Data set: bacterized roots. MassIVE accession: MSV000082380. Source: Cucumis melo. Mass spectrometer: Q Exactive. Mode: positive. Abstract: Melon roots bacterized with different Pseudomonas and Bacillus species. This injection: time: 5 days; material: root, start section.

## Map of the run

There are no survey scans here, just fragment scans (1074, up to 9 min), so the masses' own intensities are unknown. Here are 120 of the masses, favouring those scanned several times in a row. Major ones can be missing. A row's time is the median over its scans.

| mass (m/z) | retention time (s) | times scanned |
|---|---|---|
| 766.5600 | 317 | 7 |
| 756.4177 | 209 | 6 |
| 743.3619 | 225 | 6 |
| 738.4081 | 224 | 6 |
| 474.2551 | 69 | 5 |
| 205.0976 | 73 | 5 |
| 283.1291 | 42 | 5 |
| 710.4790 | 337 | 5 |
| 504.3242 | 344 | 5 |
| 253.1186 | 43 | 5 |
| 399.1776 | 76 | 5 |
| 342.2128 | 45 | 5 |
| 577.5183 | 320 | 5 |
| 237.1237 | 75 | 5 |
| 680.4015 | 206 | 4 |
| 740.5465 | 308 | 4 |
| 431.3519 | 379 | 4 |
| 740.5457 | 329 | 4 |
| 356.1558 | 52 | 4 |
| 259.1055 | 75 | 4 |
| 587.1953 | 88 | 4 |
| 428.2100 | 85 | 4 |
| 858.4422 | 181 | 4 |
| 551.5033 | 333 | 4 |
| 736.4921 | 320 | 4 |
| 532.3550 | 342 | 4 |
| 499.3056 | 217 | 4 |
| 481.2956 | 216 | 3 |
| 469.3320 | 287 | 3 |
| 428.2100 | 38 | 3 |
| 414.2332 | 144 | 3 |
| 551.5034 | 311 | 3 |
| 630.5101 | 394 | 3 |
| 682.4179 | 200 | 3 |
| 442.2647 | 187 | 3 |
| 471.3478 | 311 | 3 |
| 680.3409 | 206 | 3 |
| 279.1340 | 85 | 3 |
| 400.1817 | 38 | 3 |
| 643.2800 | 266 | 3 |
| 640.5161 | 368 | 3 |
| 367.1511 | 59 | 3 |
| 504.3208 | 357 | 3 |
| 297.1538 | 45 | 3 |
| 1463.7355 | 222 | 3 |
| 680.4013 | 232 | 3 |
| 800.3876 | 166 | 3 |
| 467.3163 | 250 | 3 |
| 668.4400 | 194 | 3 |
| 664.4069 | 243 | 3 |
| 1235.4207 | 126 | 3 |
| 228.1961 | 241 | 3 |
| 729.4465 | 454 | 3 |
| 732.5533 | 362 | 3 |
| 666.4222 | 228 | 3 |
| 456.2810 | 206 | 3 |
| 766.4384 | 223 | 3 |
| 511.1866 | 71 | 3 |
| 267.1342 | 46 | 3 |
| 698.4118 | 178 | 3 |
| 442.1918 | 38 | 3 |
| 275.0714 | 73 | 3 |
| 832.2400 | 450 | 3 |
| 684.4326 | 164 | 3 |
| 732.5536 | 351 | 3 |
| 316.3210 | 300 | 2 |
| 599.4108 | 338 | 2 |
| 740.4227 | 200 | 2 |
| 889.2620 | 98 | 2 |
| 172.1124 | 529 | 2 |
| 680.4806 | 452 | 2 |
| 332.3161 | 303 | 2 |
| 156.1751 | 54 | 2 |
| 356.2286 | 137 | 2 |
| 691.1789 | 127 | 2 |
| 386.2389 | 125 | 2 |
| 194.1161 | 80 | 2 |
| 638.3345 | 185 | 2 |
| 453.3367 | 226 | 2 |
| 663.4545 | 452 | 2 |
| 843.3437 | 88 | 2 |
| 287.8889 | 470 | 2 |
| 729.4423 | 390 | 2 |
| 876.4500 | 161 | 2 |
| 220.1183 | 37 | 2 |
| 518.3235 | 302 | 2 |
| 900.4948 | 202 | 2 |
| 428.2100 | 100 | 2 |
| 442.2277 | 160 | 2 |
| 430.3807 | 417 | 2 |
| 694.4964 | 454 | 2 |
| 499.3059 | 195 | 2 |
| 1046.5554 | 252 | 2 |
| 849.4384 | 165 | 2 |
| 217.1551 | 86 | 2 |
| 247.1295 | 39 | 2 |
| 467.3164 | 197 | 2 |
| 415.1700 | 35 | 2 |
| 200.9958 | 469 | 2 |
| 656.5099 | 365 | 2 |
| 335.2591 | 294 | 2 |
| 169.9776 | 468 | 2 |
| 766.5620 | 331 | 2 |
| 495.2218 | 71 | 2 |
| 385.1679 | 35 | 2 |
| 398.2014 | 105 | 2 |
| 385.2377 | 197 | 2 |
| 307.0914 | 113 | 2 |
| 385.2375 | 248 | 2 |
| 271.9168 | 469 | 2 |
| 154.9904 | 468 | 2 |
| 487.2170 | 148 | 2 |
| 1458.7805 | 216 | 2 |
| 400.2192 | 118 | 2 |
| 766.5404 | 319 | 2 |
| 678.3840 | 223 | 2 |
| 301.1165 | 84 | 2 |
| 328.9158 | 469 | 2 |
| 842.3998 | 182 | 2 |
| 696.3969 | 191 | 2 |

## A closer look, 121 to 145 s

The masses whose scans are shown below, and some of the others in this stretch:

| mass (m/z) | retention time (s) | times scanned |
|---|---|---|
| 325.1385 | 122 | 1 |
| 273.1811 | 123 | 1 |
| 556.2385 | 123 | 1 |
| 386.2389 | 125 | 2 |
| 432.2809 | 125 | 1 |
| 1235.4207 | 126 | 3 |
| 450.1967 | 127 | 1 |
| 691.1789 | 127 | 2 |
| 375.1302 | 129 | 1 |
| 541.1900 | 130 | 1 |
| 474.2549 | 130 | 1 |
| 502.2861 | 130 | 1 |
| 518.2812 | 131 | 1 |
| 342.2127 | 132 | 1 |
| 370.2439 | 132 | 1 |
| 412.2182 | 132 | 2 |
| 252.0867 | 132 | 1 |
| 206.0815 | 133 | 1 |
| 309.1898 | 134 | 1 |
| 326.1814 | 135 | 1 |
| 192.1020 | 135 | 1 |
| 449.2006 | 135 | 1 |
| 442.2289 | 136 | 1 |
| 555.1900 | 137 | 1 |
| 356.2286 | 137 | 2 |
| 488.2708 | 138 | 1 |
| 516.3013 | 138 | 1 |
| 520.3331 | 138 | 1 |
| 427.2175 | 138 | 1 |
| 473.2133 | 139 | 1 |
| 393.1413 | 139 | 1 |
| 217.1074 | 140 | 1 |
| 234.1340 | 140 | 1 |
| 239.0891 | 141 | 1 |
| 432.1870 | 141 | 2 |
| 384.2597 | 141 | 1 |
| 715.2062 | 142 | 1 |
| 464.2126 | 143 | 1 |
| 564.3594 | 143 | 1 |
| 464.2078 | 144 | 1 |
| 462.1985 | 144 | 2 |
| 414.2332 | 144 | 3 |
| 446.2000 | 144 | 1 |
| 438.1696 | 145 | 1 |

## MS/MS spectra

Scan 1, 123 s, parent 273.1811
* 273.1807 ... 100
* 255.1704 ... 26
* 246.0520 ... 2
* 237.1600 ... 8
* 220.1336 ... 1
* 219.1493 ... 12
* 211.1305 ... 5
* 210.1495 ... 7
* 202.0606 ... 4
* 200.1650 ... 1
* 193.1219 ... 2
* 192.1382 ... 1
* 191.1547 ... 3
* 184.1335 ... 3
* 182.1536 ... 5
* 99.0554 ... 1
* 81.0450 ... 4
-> Ion C13H25N2O4+, likely [M+H]+ of C13H24N2O4; structure open.
Fragment ions: 81.0450 C4H5N2+; 99.0554 C4H7N2O+; 182.1536 C11H20NO+ loss of C2H5NO3; 184.1335 C10H18NO2+ loss of C3H7NO2; 191.1547 C12H19N2+; 192.1382 C12H18NO+; 193.1219 C12H17O2+; 200.1650 C11H22NO2+ loss of C2H3NO2; 210.1495 C12H20NO2+ loss of CH5NO2; 219.1493 C13H19N2O+ loss of 3 H2O; 220.1336 C13H18NO2+ loss of 2 H2O + NH3; 237.1600 C13H21N2O2+ loss of 2 H2O; 255.1704 C13H23N2O3+ loss of H2O; 273.1807 C13H25N2O4+ precursor

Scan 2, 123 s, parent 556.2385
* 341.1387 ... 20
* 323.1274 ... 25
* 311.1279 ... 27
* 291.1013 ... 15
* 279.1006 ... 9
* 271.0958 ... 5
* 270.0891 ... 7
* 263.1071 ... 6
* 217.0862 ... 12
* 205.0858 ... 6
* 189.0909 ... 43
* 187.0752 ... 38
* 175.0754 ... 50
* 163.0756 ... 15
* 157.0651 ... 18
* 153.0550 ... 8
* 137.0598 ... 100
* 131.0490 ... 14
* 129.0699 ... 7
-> [M+NH4]+ of C26H34O12; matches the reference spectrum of COc1cc(C(O)C2COC(c3ccc(OC4OC(CO)C(O)C(O)C4O)c(OC)c3)C2CO)ccc1O. No standard was run, so an isomer is possible. (Lignan glycosides).
Fragment ions: 137.0598 C8H9O2+; 153.0550 C8H9O3+; 157.0651 C11H9O+; 163.0756 C10H11O2+; 175.0754 C11H11O2+; 187.0752 C12H11O2+; 189.0909 C12H13O2+; 205.0858 C12H13O3+; 217.0862 C13H13O3+; 271.0958 C16H15O4+; 279.1006 C18H15O3+; 291.1013 C19H15O3+

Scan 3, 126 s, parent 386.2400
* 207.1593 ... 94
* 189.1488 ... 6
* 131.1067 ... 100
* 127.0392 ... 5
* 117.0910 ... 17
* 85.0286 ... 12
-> Ion C16H36NO9+, likely [M+NH4]+ of C16H32O9; structure open.
Fragment ions: 85.0286 C4H5O2+; 117.0910 C6H13O2+; 127.0392 C6H7O3+; 131.1067 C7H15O2+; 189.1488 C10H21O3+; 207.1593 C10H23O4+

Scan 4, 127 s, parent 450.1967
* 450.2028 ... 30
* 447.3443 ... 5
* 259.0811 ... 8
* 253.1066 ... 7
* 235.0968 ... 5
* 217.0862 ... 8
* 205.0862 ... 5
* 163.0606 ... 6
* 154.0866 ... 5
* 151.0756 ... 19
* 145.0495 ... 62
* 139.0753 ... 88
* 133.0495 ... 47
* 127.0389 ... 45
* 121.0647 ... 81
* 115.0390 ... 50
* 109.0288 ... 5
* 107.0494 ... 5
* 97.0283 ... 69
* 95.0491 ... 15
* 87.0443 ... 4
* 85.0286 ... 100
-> Ion C19H32NO11+, likely [M+NH4]+ of C19H28O11; structure open.
Fragment ions: 85.0286 C4H5O2+; 87.0443 C4H7O2+; 95.0491 C6H7O+; 97.0283 C5H5O2+; 107.0494 C7H7O+; 109.0288 C6H5O2+; 115.0390 C5H7O3+; 121.0647 C8H9O+; 127.0389 C6H7O3+; 133.0495 C5H9O4+; 139.0753 C8H11O2+; 145.0495 C6H9O4+; 151.0756 C9H11O2+; 154.0866 C8H12NO2+; 163.0606 C6H11O5+; 205.0862 C12H13O3+; 217.0862 C13H13O3+; 235.0968 C13H15O4+; 253.1066 C13H17O5+; 259.0811 C11H15O7+
Candidates for C19H28O11 [M+NH4]+, with the chance of each: OCCc1ccc(OC2OC(COC3OCC(O)C(O)C3O)C(O)C(O)C2O)cc1 (0.07); OCC1OC(OCCc2ccc(O)cc2)C(OC2OCC(O)C(O)C2O)C(O)C1O (0.04); something else (0.89)

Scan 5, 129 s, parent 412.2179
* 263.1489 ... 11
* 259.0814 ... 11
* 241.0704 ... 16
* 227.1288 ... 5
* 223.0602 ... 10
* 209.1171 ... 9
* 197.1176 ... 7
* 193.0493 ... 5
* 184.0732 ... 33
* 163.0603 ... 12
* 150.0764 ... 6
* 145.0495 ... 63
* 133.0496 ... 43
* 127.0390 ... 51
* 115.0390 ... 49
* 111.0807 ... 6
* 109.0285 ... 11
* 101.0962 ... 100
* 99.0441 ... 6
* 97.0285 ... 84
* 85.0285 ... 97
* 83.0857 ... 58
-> Formula only (level 4): C17H30O10, [M+NH4]+.
Fragment ions: 83.0857 C6H11+; 85.0285 C4H5O2+; 97.0285 C5H5O2+; 99.0441 C5H7O2+; 101.0962 C6H13O+; 109.0285 C6H5O2+; 111.0807 C7H11O+; 115.0390 C5H7O3+; 127.0390 C6H7O3+; 133.0496 C5H9O4+; 145.0495 C6H9O4+; 150.0764 C5H12NO4+; 163.0603 C6H11O5+; 193.0493 C10H9O4+; 197.1176 C11H17O3+; 209.1171 C12H17O3+; 223.0602 C11H11O5+; 263.1489 C12H23O6+

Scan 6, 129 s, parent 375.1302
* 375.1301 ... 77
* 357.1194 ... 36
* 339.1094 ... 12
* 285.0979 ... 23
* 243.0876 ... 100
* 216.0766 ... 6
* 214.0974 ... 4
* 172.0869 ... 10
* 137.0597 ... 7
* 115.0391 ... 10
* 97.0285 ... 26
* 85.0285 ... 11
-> Ion C17H19N4O6+, likely [M+H]+ of C17H18N4O6; structure open. Likely class: Pteridines and derivatives.
Fragment ions: 85.0285 C4H5O2+; 97.0285 C5H5O2+; 115.0391 C5H7O3+; 137.0597 C8H9O2+; 172.0869 C10H10N3+; 214.0974 C12H12N3O+; 216.0766 C11H10N3O2+; 243.0876 C12H11N4O2+; 285.0979 C14H13N4O3+ loss of C3H6O3; 339.1094 C17H15N4O4+ loss of 2 H2O; 357.1194 C17H17N4O5+ loss of H2O; 375.1301 C17H19N4O6+ precursor

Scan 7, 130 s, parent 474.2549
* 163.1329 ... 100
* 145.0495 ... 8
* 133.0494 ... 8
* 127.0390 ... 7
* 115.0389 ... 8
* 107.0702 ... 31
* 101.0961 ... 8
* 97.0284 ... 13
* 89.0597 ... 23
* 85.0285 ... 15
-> Ion C19H40NO12+, likely [M+NH4]+ of C19H36O12; structure open. Likely class: Organooxygen compounds.
Fragment ions: 85.0285 C4H5O2+; 89.0597 C4H9O2+; 97.0284 C5H5O2+; 101.0961 C6H13O+; 107.0702 C4H11O3+; 115.0389 C5H7O3+; 127.0390 C6H7O3+; 133.0494 C5H9O4+; 145.0495 C6H9O4+; 163.1329 C8H19O3+

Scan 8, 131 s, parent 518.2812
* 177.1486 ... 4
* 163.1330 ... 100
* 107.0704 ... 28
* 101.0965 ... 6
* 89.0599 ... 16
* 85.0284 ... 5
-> Tentative formulas, best first: C21H44NO13+ 0.60. If right, neutral C21H40O13, [M+NH4]+. Under C21H44NO13+: assigned ions: 177.1486 C9H21O3+, 163.1330 C8H19O3+, 107.0704 C4H11O3+, 101.0965 C6H13O+, 89.0599 C4H9O2+, 85.0284 C4H5O2+.

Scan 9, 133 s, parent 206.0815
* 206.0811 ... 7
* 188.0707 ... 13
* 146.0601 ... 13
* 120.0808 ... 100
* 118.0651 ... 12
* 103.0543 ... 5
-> Ion formula C11H12NO3+; adduct and structure open. Possibly formed in the source.
Fragment ions: 103.0543 C8H7+; 118.0651 C8H8N+ loss of C3H4O3; 120.0808 C8H10N+ loss of C3H2O3; 146.0601 C9H8NO+ loss of C2H4O2; 188.0707 C11H10NO2+ loss of H2O; 206.0811 C11H12NO3+ precursor

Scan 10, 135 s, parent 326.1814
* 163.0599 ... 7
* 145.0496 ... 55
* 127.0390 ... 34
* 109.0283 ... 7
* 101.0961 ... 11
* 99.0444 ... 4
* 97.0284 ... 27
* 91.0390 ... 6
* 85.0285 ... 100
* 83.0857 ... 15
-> Ion C13H28NO8+, likely [M+NH4]+ of C13H24O8; structure open. Likely class: Fatty Acyls.
Fragment ions: 83.0857 C6H11+; 85.0285 C4H5O2+; 91.0390 C3H7O3+; 97.0284 C5H5O2+; 99.0444 C5H7O2+; 101.0961 C6H13O+; 109.0283 C6H5O2+; 127.0390 C6H7O3+; 145.0496 C6H9O4+; 163.0599 C6H11O5+

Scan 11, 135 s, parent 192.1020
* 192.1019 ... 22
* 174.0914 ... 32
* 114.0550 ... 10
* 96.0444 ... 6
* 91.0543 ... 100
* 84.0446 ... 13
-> Ion formula C11H14NO2+; adduct and structure open.
Fragment ions: 84.0446 C4H6NO+; 91.0543 C7H7+; 96.0444 C5H6NO+ loss of C6H8O; 114.0550 C5H8NO2+ loss of C6H6; 174.0914 C11H12NO+ loss of H2O; 192.1019 C11H14NO2+ precursor

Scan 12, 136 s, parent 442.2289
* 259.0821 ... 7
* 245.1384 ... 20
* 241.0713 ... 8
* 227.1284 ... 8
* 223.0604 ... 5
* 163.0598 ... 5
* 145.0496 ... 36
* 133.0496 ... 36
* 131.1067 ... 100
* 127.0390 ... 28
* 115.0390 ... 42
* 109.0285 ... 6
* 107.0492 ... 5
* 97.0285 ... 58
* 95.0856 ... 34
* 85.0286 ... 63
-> Ion C18H36NO11+, likely [M+NH4]+ of C18H32O11; structure open. Likely class: Fatty Acyls.
Fragment ions: 85.0286 C4H5O2+; 95.0856 C7H11+; 97.0285 C5H5O2+; 107.0492 C7H7O+; 109.0285 C6H5O2+; 115.0390 C5H7O3+; 127.0390 C6H7O3+; 131.1067 C7H15O2+; 133.0496 C5H9O4+; 145.0496 C6H9O4+; 163.0598 C6H11O5+; 223.0604 C11H11O5+; 227.1284 C12H19O4+; 241.0713 C11H13O6+; 245.1384 C12H21O5+

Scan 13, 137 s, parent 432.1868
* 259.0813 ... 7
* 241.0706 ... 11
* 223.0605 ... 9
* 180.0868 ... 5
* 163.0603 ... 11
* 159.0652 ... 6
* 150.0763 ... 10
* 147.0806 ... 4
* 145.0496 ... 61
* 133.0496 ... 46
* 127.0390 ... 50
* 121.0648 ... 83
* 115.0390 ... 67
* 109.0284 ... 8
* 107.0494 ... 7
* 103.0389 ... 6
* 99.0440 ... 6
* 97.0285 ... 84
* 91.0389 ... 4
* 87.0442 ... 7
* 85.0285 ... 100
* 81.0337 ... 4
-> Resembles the [M+NH4]+ spectrum of Phenylethyl primeveroside (OC1COC(OCC2OC(OCCc3ccccc3)C(O)C(O)C2O)C(O)C1O, m/z 434.2021); the precursor differs by -H2. So [M+NH4]+ of C19H26O10. The scaffold is a hypothesis.
Fragment ions: 81.0337 C5H5O+; 85.0285 C4H5O2+; 87.0442 C4H7O2+; 97.0285 C5H5O2+; 99.0440 C5H7O2+; 103.0389 C4H7O3+; 109.0284 C6H5O2+; 115.0390 C5H7O3+; 127.0390 C6H7O3+; 133.0496 C5H9O4+; 145.0496 C6H9O4+; 147.0806 C10H11O+; 150.0763 C5H12NO4+; 163.0603 C6H11O5+; 180.0868 C6H14NO5+; 223.0605 C11H11O5+; 241.0706 C11H13O6+; 259.0813 C11H15O7+

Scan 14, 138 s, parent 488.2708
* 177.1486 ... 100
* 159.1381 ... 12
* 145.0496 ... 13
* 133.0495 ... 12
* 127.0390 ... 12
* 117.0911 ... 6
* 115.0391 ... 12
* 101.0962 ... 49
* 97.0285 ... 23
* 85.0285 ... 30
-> Best ion formula, uncertain: C20H42NO12+.
Fragment ions: 85.0285 C4H5O2+; 97.0285 C5H5O2+; 101.0962 C6H13O+; 115.0391 C5H7O3+; 117.0911 C6H13O2+; 127.0390 C6H7O3+; 133.0495 C5H9O4+; 145.0496 C6H9O4+; 159.1381 C9H19O2+; 177.1486 C9H21O3+

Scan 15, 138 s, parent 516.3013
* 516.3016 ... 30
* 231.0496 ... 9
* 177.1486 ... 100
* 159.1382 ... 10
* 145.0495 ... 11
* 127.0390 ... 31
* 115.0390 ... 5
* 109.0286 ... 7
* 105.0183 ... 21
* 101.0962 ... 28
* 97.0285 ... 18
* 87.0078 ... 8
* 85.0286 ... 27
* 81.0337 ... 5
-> Ion C22H46NO12+, likely [M+NH4]+ of C22H42O12; structure open.
Fragment ions: 81.0337 C5H5O+; 85.0286 C4H5O2+; 87.0078 C3H3O3+; 97.0285 C5H5O2+; 101.0962 C6H13O+; 105.0183 C3H5O4+; 109.0286 C6H5O2+; 115.0390 C5H7O3+; 127.0390 C6H7O3+; 145.0495 C6H9O4+; 159.1382 C9H19O2+; 177.1486 C9H21O3+; 231.0496 C9H11O7+; 516.3016 C22H46NO12+ precursor

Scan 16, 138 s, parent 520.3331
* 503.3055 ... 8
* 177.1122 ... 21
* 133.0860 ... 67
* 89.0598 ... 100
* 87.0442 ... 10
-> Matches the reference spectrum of undecaethylene glycol. Formula C22H46O12, ion [M+NH4]+, structure OCCOCCOCCOCCOCCOCCOCCOCCOCCOCCOCCO. Compound class: Organic oxygen compounds / Organooxygen compounds.
Fragment ions: 87.0442 C4H7O2+; 89.0598 C4H9O2+; 133.0860 C6H13O3+; 177.1122 C8H17O4+; 503.3055 C22H47O12+ loss of NH3

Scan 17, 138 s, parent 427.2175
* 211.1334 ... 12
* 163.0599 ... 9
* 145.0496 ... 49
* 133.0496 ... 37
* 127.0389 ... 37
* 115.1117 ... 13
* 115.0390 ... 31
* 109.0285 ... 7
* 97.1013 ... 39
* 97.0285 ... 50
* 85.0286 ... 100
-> Ion C18H35O11+, likely [M+H]+ of C18H34O11; structure open. Likely class: Fatty Acyls.
Fragment ions: 85.0286 C4H5O2+; 97.0285 C5H5O2+; 97.1013 C7H13+; 109.0285 C6H5O2+; 115.0390 C5H7O3+; 115.1117 C7H15O+; 127.0389 C6H7O3+; 133.0496 C5H9O4+; 145.0496 C6H9O4+; 163.0599 C6H11O5+; 211.1334 C12H19O3+

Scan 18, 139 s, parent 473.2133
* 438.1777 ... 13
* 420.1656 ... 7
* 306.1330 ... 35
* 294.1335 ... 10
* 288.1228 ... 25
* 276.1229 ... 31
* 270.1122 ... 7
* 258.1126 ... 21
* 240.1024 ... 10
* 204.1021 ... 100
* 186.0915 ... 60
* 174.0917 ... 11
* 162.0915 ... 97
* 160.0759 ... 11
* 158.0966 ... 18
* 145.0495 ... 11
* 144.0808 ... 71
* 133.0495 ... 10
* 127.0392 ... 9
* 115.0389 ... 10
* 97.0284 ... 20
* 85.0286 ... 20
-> Ion C21H33N2O10+, likely [M+NH4]+ of C21H29NO10; structure open.
Fragment ions: 85.0286 C4H5O2+; 97.0284 C5H5O2+; 115.0389 C5H7O3+; 127.0392 C6H7O3+; 133.0495 C5H9O4+; 144.0808 C10H10N+; 145.0495 C6H9O4+; 158.0966 C11H12N+; 160.0759 C10H10NO+; 162.0915 C10H12NO+; 174.0917 C11H12NO+; 186.0915 C12H12NO+; 204.1021 C12H14NO2+; 240.1024 C15H14NO2+; 258.1126 C15H16NO3+; 276.1229 C15H18NO4+; 294.1335 C15H20NO5+; 306.1330 C16H20NO5+; 420.1656 C21H26NO8+ loss of 2 H2O + NH3; 438.1777 C21H28NO9+ loss of H2O + NH3

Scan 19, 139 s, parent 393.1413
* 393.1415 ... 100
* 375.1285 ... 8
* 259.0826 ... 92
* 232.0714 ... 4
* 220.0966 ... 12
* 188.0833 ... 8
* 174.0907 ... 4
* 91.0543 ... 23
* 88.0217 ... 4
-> Ion C17H21N4O7+, likely [M+H]+ of C17H20N4O7; structure open. Likely class: Pteridines and derivatives.
Fragment ions: 91.0543 C7H7+; 174.0907 C11H12NO+; 220.0966 C12H14NO3+; 232.0714 C11H10N3O3+; 375.1285 C17H19N4O6+ loss of H2O; 393.1415 C17H21N4O7+ precursor
Candidates for C17H20N4O7 [M+H]+, with the chance of each: Cc1cc2nc3c(=O)[nH]c(=O)nc-3n(CC(O)C(O)C(O)CO)c2cc1CO (0.19); Riboflavol, Cc1cc2nc3c(=O)n(O)c(=O)nc-3n(CC(O)C(O)C(O)CO)c2cc1C (0.16); Cc1cc2c(nc3c(=O)[nH]c(=O)nc-3n2CC(O)C(O)C(O)CO)c(O)c1C (in silico) (0.09); Cc1cc2c(cc1C)[n+]([O-])c1c(=O)[nH]c(=O)nc-1n2CC(O)C(O)C(O)CO (0.05); Cc1cc2nc3c(=O)[nH]c(=O)nc-3n(CC(O)C(O)C(O)CO)c2c(O)c1C (in silico) (0.04); something else (0.47)

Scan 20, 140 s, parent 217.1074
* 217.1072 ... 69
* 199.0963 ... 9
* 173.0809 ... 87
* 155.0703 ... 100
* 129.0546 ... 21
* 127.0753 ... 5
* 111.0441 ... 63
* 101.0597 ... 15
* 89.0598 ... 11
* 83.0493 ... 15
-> Ion formula C10H17O5+; adduct and structure open.
Fragment ions: 83.0493 C5H7O+; 89.0598 C4H9O2+; 101.0597 C5H9O2+; 111.0441 C6H7O2+; 127.0753 C7H11O2+ loss of C3H6O3; 129.0546 C6H9O3+ loss of C4H8O2; 155.0703 C8H11O3+ loss of C2H6O2; 173.0809 C8H13O4+ loss of C2H4O; 199.0963 C10H15O4+ loss of H2O; 217.1072 C10H17O5+ precursor

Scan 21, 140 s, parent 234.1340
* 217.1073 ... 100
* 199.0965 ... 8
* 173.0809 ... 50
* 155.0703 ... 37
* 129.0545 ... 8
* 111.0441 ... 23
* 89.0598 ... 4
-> Ion formula C10H20NO5+; adduct and structure open.
Fragment ions: 89.0598 C4H9O2+; 111.0441 C6H7O2+; 129.0545 C6H9O3+; 155.0703 C8H11O3+; 173.0809 C8H13O4+ loss of C2H7NO; 199.0965 C10H15O4+ loss of H2O + NH3; 217.1073 C10H17O5+ loss of NH3

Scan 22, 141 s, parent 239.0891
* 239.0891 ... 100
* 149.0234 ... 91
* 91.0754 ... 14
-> Ion formula C10H16NaO5+; adduct and structure open. Another ion of the same compound would help confirm this.

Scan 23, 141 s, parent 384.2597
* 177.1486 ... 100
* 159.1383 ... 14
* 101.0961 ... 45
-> Best ion formula, uncertain: C17H38NO8+.
Fragment ions: 101.0961 C6H13O+; 159.1383 C9H19O2+; 177.1486 C9H21O3+

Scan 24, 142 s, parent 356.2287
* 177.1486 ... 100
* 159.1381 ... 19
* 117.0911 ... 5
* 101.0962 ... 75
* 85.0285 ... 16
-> Ion C15H34NO8+, likely [M+NH4]+ of C15H30O8; structure open.
Fragment ions: 85.0285 C4H5O2+; 101.0962 C6H13O+; 117.0911 C6H13O2+; 159.1381 C9H19O2+; 177.1486 C9H21O3+

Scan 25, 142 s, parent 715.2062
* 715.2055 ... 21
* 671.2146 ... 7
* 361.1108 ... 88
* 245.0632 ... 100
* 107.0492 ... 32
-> Tentative formulas, best first: C29H40NaO19+ 0.60. If right, neutral C29H40O19, [M+Na]+. Under C29H40NaO19+: fragments: 671.2146 C28H40NaO17+, 361.1108 C13H22NaO10+, 245.0632 C8H14NaO7+, 107.0492 C7H7O+.

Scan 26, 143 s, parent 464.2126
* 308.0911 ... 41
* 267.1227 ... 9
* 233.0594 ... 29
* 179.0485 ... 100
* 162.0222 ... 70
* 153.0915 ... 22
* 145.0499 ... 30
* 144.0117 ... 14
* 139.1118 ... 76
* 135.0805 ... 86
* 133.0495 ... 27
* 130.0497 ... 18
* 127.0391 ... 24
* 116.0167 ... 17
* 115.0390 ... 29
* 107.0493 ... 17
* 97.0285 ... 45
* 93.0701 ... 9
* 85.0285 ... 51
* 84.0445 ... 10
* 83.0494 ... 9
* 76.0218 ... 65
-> Ion C20H34NO11+, likely [M+NH4]+ of C20H30O11; structure open. This scan alone may not settle the call.
Fragment ions: 83.0494 C5H7O+; 85.0285 C4H5O2+; 93.0701 C7H9+; 97.0285 C5H5O2+; 107.0493 C7H7O+; 115.0390 C5H7O3+; 127.0391 C6H7O3+; 133.0495 C5H9O4+; 135.0805 C9H11O+; 139.1118 C9H15O+; 145.0499 C6H9O4+; 153.0915 C9H13O2+; 179.0485 C13H7O+; 233.0594 C16H9O2+; 267.1227 C14H19O5+

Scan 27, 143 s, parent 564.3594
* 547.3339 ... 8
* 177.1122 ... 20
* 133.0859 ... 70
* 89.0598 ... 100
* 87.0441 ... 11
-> [M+NH4]+, C24H50O13, OCCOCCOCCOCCOCCOCCOCCOCCOCCOCCOCCOCCO, dodecaethylene glycol [level 2] Stereochemistry is not determined. (Organic oxygen compounds / Organooxygen compounds).
Fragment ions: 87.0441 C4H7O2+; 89.0598 C4H9O2+; 133.0859 C6H13O3+; 177.1122 C8H17O4+; 547.3339 C24H51O13+ loss of NH3

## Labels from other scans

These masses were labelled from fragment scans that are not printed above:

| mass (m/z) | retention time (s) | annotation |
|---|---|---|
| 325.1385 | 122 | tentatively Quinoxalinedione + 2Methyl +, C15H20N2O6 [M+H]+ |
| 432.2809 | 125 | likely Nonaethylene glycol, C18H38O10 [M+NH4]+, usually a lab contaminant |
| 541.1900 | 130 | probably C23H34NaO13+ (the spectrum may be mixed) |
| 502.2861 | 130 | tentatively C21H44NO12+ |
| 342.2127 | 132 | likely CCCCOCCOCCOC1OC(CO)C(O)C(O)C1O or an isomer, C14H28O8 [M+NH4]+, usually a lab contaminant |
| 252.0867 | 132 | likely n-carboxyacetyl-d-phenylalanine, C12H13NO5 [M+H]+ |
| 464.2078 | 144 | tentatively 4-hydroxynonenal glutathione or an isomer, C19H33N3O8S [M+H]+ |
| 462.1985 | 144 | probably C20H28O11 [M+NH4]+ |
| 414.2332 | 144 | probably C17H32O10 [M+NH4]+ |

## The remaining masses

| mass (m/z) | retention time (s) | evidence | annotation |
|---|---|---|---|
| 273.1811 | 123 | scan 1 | probably C13H24N2O4 [M+H]+ |
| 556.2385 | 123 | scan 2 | putatively COc1cc(C(O)C2COC(c3ccc(OC4OC(CO)C(O)C(O)C4O)c(OC)c3)C2CO)ccc1O or an isomer, C26H34O12 [M+NH4]+ |
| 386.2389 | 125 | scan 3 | probably C16H32O9 [M+NH4]+ |
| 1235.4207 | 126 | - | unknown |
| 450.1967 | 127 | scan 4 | probably C19H28O11 [M+NH4]+ |
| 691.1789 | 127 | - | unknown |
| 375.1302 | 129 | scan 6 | probably C17H18N4O6 [M+H]+ |
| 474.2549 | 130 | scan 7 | probably C19H36O12 [M+NH4]+ |
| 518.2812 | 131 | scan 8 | unknown |
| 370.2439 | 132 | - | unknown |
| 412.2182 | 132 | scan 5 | probably C17H30O10 [M+NH4]+ |
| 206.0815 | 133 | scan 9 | C11H12NO3+ |
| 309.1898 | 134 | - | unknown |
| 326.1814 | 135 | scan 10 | probably C13H24O8 [M+NH4]+ |
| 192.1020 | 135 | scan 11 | C11H14NO2+ |
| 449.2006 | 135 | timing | probably [M+Na]+ of the molecule that gives 427.2175 (C18H34O11) |
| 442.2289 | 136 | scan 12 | probably C18H32O11 [M+NH4]+ |
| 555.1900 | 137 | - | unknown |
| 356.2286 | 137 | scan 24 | probably C15H30O8 [M+NH4]+ |
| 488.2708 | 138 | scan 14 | tentatively C20H42NO12+ |
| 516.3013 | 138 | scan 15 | probably C22H42O12 [M+NH4]+ |
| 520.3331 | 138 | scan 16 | putatively undecaethylene glycol, C22H46O12 [M+NH4]+, usually a lab contaminant |
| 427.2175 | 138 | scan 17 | probably C18H34O11 [M+H]+ |
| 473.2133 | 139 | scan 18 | probably C21H29NO10 [M+NH4]+ |
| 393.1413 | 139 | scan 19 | probably C17H20N4O7 [M+H]+ |
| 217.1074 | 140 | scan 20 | C10H17O5+ |
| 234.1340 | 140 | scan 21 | C10H20NO5+ |
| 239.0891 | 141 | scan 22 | probably C10H16NaO5+ |
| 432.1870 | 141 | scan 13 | probably C19H26O10 [M+NH4]+ |
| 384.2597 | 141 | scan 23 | tentatively C17H38NO8+ |
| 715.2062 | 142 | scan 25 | unknown |
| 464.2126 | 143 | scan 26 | probably C20H30O11 [M+NH4]+ |
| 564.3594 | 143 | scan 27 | putatively dodecaethylene glycol, C24H50O13 [M+NH4]+, usually a lab contaminant |
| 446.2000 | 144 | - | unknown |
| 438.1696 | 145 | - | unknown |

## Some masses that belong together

- At 138 s, 2 masses probably come from one molecule, C18H34O11: 427.2175 [M+H]+ and 449.2006 [M+Na]+.